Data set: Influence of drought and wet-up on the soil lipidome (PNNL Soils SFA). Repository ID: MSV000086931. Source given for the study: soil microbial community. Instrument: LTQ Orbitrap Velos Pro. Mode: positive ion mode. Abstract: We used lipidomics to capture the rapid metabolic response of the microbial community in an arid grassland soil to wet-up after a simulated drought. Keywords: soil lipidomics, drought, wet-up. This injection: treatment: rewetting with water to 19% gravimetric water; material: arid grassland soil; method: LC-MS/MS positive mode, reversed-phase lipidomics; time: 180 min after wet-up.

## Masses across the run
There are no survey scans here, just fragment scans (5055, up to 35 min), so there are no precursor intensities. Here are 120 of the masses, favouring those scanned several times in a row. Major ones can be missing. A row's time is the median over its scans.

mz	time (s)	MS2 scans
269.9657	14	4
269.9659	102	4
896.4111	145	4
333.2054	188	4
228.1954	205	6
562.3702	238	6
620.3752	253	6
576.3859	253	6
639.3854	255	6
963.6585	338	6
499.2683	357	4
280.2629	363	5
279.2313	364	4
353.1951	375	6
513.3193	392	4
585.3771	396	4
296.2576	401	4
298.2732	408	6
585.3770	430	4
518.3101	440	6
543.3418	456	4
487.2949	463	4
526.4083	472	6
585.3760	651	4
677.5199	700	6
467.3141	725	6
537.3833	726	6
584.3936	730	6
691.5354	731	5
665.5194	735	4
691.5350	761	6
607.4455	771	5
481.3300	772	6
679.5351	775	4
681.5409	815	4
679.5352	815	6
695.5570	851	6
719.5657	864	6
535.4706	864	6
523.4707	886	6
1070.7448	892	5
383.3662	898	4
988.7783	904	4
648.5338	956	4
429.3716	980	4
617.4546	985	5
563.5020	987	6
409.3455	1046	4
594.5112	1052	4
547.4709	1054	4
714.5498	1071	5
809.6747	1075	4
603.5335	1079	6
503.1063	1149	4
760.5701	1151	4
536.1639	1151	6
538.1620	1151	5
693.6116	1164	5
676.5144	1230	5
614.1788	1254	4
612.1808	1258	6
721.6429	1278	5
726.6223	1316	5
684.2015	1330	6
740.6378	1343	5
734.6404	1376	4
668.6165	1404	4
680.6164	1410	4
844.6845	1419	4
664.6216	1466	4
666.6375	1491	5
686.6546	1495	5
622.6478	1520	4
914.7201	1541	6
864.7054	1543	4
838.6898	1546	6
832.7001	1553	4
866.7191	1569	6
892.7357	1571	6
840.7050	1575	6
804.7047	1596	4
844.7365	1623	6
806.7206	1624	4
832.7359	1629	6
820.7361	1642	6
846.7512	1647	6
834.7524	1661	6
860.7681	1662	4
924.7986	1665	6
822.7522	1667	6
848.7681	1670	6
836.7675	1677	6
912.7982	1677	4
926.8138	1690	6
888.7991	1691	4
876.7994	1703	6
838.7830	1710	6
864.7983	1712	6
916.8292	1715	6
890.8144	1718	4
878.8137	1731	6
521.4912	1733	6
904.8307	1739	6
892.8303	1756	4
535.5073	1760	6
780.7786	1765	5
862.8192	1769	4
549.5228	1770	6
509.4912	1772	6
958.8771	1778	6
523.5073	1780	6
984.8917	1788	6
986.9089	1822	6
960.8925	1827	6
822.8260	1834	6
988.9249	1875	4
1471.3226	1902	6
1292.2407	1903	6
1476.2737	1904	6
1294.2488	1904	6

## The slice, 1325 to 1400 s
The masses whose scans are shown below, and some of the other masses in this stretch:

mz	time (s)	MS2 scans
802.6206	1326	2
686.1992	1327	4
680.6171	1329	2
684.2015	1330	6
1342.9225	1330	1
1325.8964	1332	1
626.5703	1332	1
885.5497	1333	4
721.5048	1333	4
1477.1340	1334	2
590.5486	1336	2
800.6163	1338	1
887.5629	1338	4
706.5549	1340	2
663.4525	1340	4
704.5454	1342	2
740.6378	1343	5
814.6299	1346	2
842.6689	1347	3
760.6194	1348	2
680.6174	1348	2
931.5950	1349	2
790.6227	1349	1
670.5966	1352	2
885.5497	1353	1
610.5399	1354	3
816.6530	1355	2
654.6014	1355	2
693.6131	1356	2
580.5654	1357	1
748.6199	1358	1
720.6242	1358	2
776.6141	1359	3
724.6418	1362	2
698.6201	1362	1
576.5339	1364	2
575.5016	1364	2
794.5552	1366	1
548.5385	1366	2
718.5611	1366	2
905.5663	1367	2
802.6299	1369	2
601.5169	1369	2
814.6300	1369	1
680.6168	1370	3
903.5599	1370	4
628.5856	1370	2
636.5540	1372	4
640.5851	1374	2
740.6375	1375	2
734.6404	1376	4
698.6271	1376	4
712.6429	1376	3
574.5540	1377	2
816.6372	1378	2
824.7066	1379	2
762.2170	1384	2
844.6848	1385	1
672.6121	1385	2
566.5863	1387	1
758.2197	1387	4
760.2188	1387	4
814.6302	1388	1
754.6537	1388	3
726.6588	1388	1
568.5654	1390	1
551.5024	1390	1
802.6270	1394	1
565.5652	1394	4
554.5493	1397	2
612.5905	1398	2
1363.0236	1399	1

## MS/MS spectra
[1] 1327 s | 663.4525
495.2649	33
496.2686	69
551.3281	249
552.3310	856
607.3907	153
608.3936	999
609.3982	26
C42H64O4P+; most likely C42H63O4P as [M+H]+. No structure assigned.

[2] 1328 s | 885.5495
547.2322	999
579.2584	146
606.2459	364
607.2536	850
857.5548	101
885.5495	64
Tentatively Pheophytin-b, C=Cc1c(C)c2cc3nc(c4c5[nH]c(cc6nc(cc1[nH]2)C(C=O)=C6CC)c(C)c5C(=O)C4C(=O)OC)C(CCC(=O)OCC=C(C)CCCC(C)CCCC(C)CCCC(C)C)C3C or a related isomer (C55H72N4O6, [M+H]+). Class: Tetrapyrroles and derivatives.
Peak assignments: 547.2322 C33H31N4O4+; 579.2584 C34H35N4O5+; 606.2459 C35H34N4O6+•; 607.2536 C35H35N4O6+; 857.5548 C54H73N4O5+ (CO lost); 885.5495 C55H73N4O6+ (precursor)

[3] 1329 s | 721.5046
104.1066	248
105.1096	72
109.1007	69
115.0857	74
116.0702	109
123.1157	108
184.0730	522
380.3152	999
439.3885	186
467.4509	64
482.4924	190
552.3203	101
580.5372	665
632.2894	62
Fragments with one fitting formula: 116.0702 C5H10NO2+, 115.0857 C5H11N2O+, 109.1007 C8H13+, 104.1066 C5H14NO+.

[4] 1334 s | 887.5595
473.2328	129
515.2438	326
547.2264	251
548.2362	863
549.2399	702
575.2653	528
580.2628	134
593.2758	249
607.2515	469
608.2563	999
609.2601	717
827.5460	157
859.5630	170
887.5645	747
Best ion formula, uncertain: C55H73N4O6+. What was isolated is the M+2 isotope of that ion.

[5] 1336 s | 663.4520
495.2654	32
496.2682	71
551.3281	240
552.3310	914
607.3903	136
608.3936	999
C42H64O4P+; most likely C42H63O4P as [M+H]+. No structure assigned.

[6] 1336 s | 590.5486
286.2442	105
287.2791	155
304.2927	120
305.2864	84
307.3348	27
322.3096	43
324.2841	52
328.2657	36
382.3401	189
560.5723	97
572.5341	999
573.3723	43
Ion formula C38H72NO3+; adduct and structure open. A better scan would help confirm this.

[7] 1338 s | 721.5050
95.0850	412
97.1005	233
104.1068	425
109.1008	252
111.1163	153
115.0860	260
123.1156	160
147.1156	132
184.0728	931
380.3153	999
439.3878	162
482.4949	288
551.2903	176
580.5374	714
Fragments with one fitting formula: 115.0860 C5H11N2O+, 111.1163 C8H15+, 109.1008 C8H13+, 104.1068 C5H14NO+, 97.1005 C7H13+, 95.0850 C7H11+.

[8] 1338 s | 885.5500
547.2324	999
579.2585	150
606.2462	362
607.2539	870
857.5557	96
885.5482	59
Tentatively Pheophytin-b, C=Cc1c(C)c2cc3nc(c4c5[nH]c(cc6nc(cc1[nH]2)C(C=O)=C6CC)c(C)c5C(=O)C4C(=O)OC)C(CCC(=O)OCC=C(C)CCCC(C)CCCC(C)CCCC(C)C)C3C or a related isomer (C55H72N4O6, [M+H]+). Class: Tetrapyrroles and derivatives.
Peak assignments: 547.2324 C33H31N4O4+; 579.2585 C34H35N4O5+; 606.2462 C35H34N4O6+•; 607.2539 C35H35N4O6+; 857.5557 C54H73N4O5+ (CO lost); 885.5482 C55H73N4O6+ (precursor)

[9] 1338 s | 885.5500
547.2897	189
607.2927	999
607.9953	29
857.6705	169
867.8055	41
Tentatively Pheophytin-b, C=Cc1c(C)c2cc3nc(c4c5[nH]c(cc6nc(cc1[nH]2)C(C=O)=C6CC)c(C)c5C(=O)C4C(=O)OC)C(CCC(=O)OCC=C(C)CCCC(C)CCCC(C)CCCC(C)C)C3C or a related isomer (C55H72N4O6, [M+H]+). A better scan would help confirm this.
Peak assignments: 547.2897 C31H39N4O5+; 607.2927 C38H41NO6+•

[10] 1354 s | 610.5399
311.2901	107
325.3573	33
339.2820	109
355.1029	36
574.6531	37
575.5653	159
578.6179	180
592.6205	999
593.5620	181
Likely inorganic or metal-containing ion.

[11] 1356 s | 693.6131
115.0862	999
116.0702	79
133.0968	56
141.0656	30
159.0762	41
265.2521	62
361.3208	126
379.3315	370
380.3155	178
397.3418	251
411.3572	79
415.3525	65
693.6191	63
C42H81N2O5+; most likely C42H80N2O5 as [M+H]+. No structure assigned. Class: Carboxylic acids and derivatives.
Candidates for C42H80N2O5 [M+H]+, with the chance of each: CCCCCCCCCCCCCCCC(CC(=O)NC(CCCN)C(=O)O)OC(=O)CCCCCCCCCC1CC1CCCCCC (0.24); CCCCCCCCCC=CCCCCCCCC(=O)OC(CCCCCCCCC)CCCCCCCC(=O)NC(CCCN)C(=O)O (0.03); CCCCCCCCC=CCCCCCCCCC(=O)OC(CCCCCCCCCCCCCCC)CC(=O)NC(CCCN)C(=O)O (in silico) (0.03); something else (0.70)
Peak assignments: 115.0862 C5H11N2O+; 116.0702 C5H10NO2+; 133.0968 C5H13N2O2+; 159.0762 C6H11N2O3+; 265.2521 C18H33O+; 361.3208 C23H41N2O+; 379.3315 C23H43N2O2+; 380.3155 C23H42NO3+; 397.3418 C23H45N2O3+; 411.3572 C24H47N2O3+; 415.3525 C23H47N2O4+; 693.6191 C42H81N2O5+ (precursor)

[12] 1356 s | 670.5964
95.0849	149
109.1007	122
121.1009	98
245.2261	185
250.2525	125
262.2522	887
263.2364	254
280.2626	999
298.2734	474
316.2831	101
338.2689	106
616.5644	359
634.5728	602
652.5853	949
A weak lead: Cer 40:1;O5, C40H79NO6, [M+H]+.
Peak assignments: 95.0849 C7H11+; 109.1007 C8H13+; 121.1009 C9H13+; 245.2261 C18H29+; 250.2525 C17H32N+; 262.2522 C18H32N+; 263.2364 C18H31O+; 280.2626 C18H34NO+; 298.2734 C18H36NO2+; 316.2831 C18H38NO3+; 338.2689 C20H36NO3+; 616.5644 C40H74NO3+ (3 H2O lost); 634.5728 C40H76NO4+ (2 H2O lost); 652.5853 C40H78NO5+ (H2O lost)

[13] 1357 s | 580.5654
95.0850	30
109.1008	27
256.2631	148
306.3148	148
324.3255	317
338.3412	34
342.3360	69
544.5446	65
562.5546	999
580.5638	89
A weak lead: Cer 37:1;O2, C37H73NO3, [M+H]+.
Peak assignments: 256.2631 C16H34NO+; 306.3148 C21H40N+; 324.3255 C21H42NO+; 342.3360 C21H44NO2+; 544.5446 C37H70NO+ (2 H2O lost); 562.5546 C37H72NO2+ (H2O lost); 580.5638 C37H74NO3+ (precursor)

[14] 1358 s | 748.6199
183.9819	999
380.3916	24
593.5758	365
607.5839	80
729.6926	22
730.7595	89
Ion formula C42H87NO7P+; adduct and structure open. A better scan would help confirm this. Some main peaks are unassigned, so the spectrum may be mixed.

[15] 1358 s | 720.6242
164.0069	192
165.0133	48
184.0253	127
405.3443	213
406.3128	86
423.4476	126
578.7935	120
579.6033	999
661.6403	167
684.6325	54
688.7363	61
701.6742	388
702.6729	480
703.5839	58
Best ion formula, uncertain: C41H87NO6P+. A better scan would help confirm this.

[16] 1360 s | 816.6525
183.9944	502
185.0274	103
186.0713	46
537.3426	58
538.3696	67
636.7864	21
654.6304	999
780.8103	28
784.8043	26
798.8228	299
Best ion formula, uncertain: C46H90NO10+. A better scan would help confirm this.
Peak assignments: 654.6304 C45H82O2+•

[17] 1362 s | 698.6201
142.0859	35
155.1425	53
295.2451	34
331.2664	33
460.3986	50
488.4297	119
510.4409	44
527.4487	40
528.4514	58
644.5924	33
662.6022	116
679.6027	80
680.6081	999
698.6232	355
Likely inorganic or metal-containing ion. A better scan would help confirm this.

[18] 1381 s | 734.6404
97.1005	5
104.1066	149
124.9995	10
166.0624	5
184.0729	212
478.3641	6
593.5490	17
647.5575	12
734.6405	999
A weak lead: PC O-34:0, C42H88NO6P, [M+H]+.
Peak assignments: 104.1066 C5H14NO+; 124.9995 C2H6O4P+; 184.0729 C5H15NO4P+; 734.6405 C42H89NO6P+ (precursor)

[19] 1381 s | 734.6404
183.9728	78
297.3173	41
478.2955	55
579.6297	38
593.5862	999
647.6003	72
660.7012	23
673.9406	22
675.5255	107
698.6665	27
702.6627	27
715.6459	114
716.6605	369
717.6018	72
Best ion formula, uncertain: C42H89NO6P+. A better scan would help confirm this.
Peak assignments: 593.5862 C39H77O3+

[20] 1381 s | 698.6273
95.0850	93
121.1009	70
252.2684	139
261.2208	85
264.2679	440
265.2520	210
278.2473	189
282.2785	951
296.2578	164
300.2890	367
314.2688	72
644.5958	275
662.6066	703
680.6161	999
C42H84NO6+; most likely C42H83NO6 as [M+H]+. No structure assigned. Class: Sphingolipids.
Peak assignments: 95.0850 C7H11+; 121.1009 C9H13+; 252.2684 C17H34N+; 261.2208 C18H29O+; 264.2679 C18H34N+; 265.2520 C18H33O+; 278.2473 C18H32NO+; 282.2785 C18H36NO+; 296.2578 C18H34NO2+; 300.2890 C18H38NO2+; 314.2688 C18H36NO3+; 644.5958 C42H78NO3+ (3 H2O lost); 662.6066 C42H80NO4+ (2 H2O lost); 680.6161 C42H82NO5+ (H2O lost)

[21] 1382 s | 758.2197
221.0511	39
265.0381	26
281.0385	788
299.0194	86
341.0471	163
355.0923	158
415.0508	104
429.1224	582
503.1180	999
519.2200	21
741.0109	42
Likely siloxane background ion. A better scan would help confirm this.

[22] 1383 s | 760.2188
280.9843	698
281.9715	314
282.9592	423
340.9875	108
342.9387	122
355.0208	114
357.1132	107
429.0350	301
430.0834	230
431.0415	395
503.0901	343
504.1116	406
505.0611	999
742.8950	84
Likely siloxane background ion. A better scan would help confirm this.

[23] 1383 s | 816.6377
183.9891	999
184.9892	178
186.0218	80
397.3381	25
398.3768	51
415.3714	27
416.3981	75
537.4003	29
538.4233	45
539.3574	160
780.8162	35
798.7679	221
Best ion formula, uncertain: C46H89NO8P+. What was isolated is the M+2 isotope of that ion.

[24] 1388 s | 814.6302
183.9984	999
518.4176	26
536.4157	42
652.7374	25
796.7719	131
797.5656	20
Best ion formula, uncertain: C46H89NO8P+.

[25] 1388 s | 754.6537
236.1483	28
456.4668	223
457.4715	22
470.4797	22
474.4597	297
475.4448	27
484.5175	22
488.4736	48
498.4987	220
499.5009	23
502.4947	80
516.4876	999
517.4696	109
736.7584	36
C45H88NO7+; most likely C45H87NO7 as [M+H]+. No structure assigned. Class: Glycerolipids. A better scan would help confirm this.
Peak assignments: 456.4668 C33H60+•; 516.4876 C35H64O2+•

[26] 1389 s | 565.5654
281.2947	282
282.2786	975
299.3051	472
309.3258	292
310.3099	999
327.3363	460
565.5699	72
[M+H]+ of C36H72N2O2; probably N-[2-(hexadecanoylamino)ethyl]octadecanamide, CCCCCCCCCCCCCCCCCC(=O)NCCNC(=O)CCCCCCCCCCCCCCC or a near isomer. Class: Fatty Acyls.
Peak assignments: 281.2947 C18H37N2+; 282.2786 C18H36NO+; 299.3051 C18H39N2O+; 309.3258 C20H41N2+; 310.3099 C20H40NO+; 327.3363 C20H43N2O+; 565.5699 C36H73N2O2+ (precursor)

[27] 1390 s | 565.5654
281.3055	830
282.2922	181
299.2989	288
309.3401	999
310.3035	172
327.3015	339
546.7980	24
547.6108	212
Ion formula C36H73N2O2+; adduct and structure open. A better scan would help confirm this.

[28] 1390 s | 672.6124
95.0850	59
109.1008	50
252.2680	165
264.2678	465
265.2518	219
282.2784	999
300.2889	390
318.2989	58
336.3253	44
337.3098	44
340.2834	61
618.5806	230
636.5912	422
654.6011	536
A weak lead: Cer 40:0;O5, C40H81NO6, [M+H]+.
Peak assignments: 95.0850 C7H11+; 109.1008 C8H13+; 252.2680 C17H34N+; 264.2678 C18H34N+; 265.2518 C18H33O+; 282.2784 C18H36NO+; 300.2889 C18H38NO2+; 318.2989 C18H40NO3+; 336.3253 C22H42NO+; 337.3098 C22H41O2+; 340.2834 C20H38NO3+; 618.5806 C40H76NO3+ (3 H2O lost); 636.5912 C40H78NO4+ (2 H2O lost); 654.6011 C40H80NO5+ (H2O lost)

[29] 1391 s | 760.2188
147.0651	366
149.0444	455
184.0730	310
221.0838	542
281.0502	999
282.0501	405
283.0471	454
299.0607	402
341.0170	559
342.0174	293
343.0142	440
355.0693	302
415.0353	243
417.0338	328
Fragments with one fitting formula: 149.0444 C5H9O5+, 147.0651 C6H11O4+.

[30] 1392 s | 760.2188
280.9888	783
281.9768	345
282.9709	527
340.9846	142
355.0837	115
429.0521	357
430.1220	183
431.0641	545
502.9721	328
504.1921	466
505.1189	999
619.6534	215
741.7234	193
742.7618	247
Likely siloxane background ion. A better scan would help confirm this.

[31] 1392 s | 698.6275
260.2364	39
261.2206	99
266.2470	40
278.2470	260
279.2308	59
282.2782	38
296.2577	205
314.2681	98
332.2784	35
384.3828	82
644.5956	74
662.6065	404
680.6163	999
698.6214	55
C42H84NO6+; most likely C42H83NO6 as [M+H]+. No structure assigned.
Peak assignments: 261.2206 C18H29O+; 278.2470 C18H32NO+; 279.2308 C18H31O2+; 296.2577 C18H34NO2+; 314.2681 C18H36NO3+; 384.3828 C24H50NO2+; 644.5956 C42H78NO3+ (3 H2O lost); 662.6065 C42H80NO4+ (2 H2O lost); 680.6163 C42H82NO5+ (H2O lost); 698.6214 C42H84NO6+ (precursor)

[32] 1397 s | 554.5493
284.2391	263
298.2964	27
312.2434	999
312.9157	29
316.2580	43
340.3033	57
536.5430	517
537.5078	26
Ion formula C35H72NO3+; adduct and structure open. A better scan would help confirm this. Some main peaks are unassigned, so the spectrum may be mixed.

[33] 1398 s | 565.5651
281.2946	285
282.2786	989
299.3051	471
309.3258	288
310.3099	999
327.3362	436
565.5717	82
[M+H]+ of C36H72N2O2; probably N-[2-(hexadecanoylamino)ethyl]octadecanamide, CCCCCCCCCCCCCCCCCC(=O)NCCNC(=O)CCCCCCCCCCCCCCC or a near isomer. Class: Fatty Acyls.
Peak assignments: 281.2946 C18H37N2+; 282.2786 C18H36NO+; 299.3051 C18H39N2O+; 309.3258 C20H41N2+; 310.3099 C20H40NO+; 327.3362 C20H43N2O+; 565.5717 C36H73N2O2+ (precursor)

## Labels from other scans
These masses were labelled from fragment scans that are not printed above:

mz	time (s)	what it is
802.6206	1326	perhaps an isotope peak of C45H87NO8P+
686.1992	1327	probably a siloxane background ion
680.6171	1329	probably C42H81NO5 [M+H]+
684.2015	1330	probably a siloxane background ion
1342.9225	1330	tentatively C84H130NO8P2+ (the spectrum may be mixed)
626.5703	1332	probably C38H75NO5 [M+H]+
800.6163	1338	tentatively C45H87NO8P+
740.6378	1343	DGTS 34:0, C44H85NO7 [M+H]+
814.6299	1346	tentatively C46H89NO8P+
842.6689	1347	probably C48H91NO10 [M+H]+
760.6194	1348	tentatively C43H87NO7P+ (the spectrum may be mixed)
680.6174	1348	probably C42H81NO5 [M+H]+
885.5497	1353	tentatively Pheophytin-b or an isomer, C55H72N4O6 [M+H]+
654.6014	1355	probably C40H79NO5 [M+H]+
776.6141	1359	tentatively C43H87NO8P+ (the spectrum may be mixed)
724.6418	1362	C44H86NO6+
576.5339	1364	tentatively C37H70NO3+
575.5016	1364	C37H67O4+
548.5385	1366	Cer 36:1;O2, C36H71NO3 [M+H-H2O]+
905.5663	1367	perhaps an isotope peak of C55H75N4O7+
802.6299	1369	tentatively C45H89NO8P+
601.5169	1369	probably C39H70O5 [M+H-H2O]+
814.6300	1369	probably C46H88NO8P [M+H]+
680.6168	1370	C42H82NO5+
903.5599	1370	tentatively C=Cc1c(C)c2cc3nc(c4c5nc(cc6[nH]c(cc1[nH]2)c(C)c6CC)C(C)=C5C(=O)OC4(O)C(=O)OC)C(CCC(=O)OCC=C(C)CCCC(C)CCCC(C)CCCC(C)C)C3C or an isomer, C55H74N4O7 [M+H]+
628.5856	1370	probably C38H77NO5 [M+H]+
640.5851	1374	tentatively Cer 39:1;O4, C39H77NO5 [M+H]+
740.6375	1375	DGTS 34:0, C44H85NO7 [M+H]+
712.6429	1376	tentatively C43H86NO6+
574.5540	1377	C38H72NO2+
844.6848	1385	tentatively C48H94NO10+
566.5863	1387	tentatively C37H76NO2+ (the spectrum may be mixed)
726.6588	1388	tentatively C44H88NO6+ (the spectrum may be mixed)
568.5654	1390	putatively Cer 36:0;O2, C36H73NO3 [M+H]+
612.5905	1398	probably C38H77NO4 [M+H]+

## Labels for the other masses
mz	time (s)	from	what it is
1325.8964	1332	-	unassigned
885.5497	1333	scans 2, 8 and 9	tentatively Pheophytin-b or an isomer, C55H72N4O6 [M+H]+
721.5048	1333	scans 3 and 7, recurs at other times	unassigned (perhaps background, or a peak's tail)
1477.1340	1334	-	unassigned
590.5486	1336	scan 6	probably C38H72NO3+
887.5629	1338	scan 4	perhaps an isotope peak of C55H73N4O6+
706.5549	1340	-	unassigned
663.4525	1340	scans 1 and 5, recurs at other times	probably C42H63O4P [M+H]+ (perhaps background, or a peak's tail)
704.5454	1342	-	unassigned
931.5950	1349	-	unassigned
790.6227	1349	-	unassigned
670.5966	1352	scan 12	tentatively Cer 40:1;O5, C40H79NO6 [M+H]+
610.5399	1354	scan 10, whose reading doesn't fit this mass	unassigned
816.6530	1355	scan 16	tentatively C46H90NO10+
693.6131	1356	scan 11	probably C42H80N2O5 [M+H]+
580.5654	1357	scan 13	tentatively Cer 37:1;O2, C37H73NO3 [M+H]+
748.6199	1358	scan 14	probably C42H87NO7P+ (the spectrum may be mixed)
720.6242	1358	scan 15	tentatively C41H87NO6P+
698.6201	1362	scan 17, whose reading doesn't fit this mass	unassigned
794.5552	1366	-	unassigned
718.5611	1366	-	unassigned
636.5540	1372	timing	probably [M+NH4]+ of the molecule that gives 601.5169 (C39H70O5)
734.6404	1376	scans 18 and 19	tentatively PC O-34:0, C42H88NO6P [M+H]+
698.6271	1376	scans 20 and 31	probably C42H83NO6 [M+H]+
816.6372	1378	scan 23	perhaps an isotope peak of C46H89NO8P+
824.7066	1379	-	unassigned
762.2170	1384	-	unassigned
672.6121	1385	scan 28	tentatively Cer 40:0;O5, C40H81NO6 [M+H]+
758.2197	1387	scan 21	probably a siloxane background ion
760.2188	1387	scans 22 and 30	probably a siloxane background ion
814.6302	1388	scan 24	tentatively C46H89NO8P+
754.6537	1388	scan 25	probably C45H87NO7 [M+H]+
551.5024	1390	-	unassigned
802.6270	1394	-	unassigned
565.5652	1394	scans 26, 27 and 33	likely N-[2-(hexadecanoylamino)ethyl]octadecanamide or an isomer, C36H72N2O2 [M+H]+, usually a lab contaminant
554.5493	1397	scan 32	probably C35H72NO3+ (the spectrum may be mixed)
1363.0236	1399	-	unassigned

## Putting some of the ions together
- At 1369 s, 2 masses probably come from one molecule, C39H70O5: 601.5169 [M+H-H2O]+ and 636.5540 [M+NH4]+.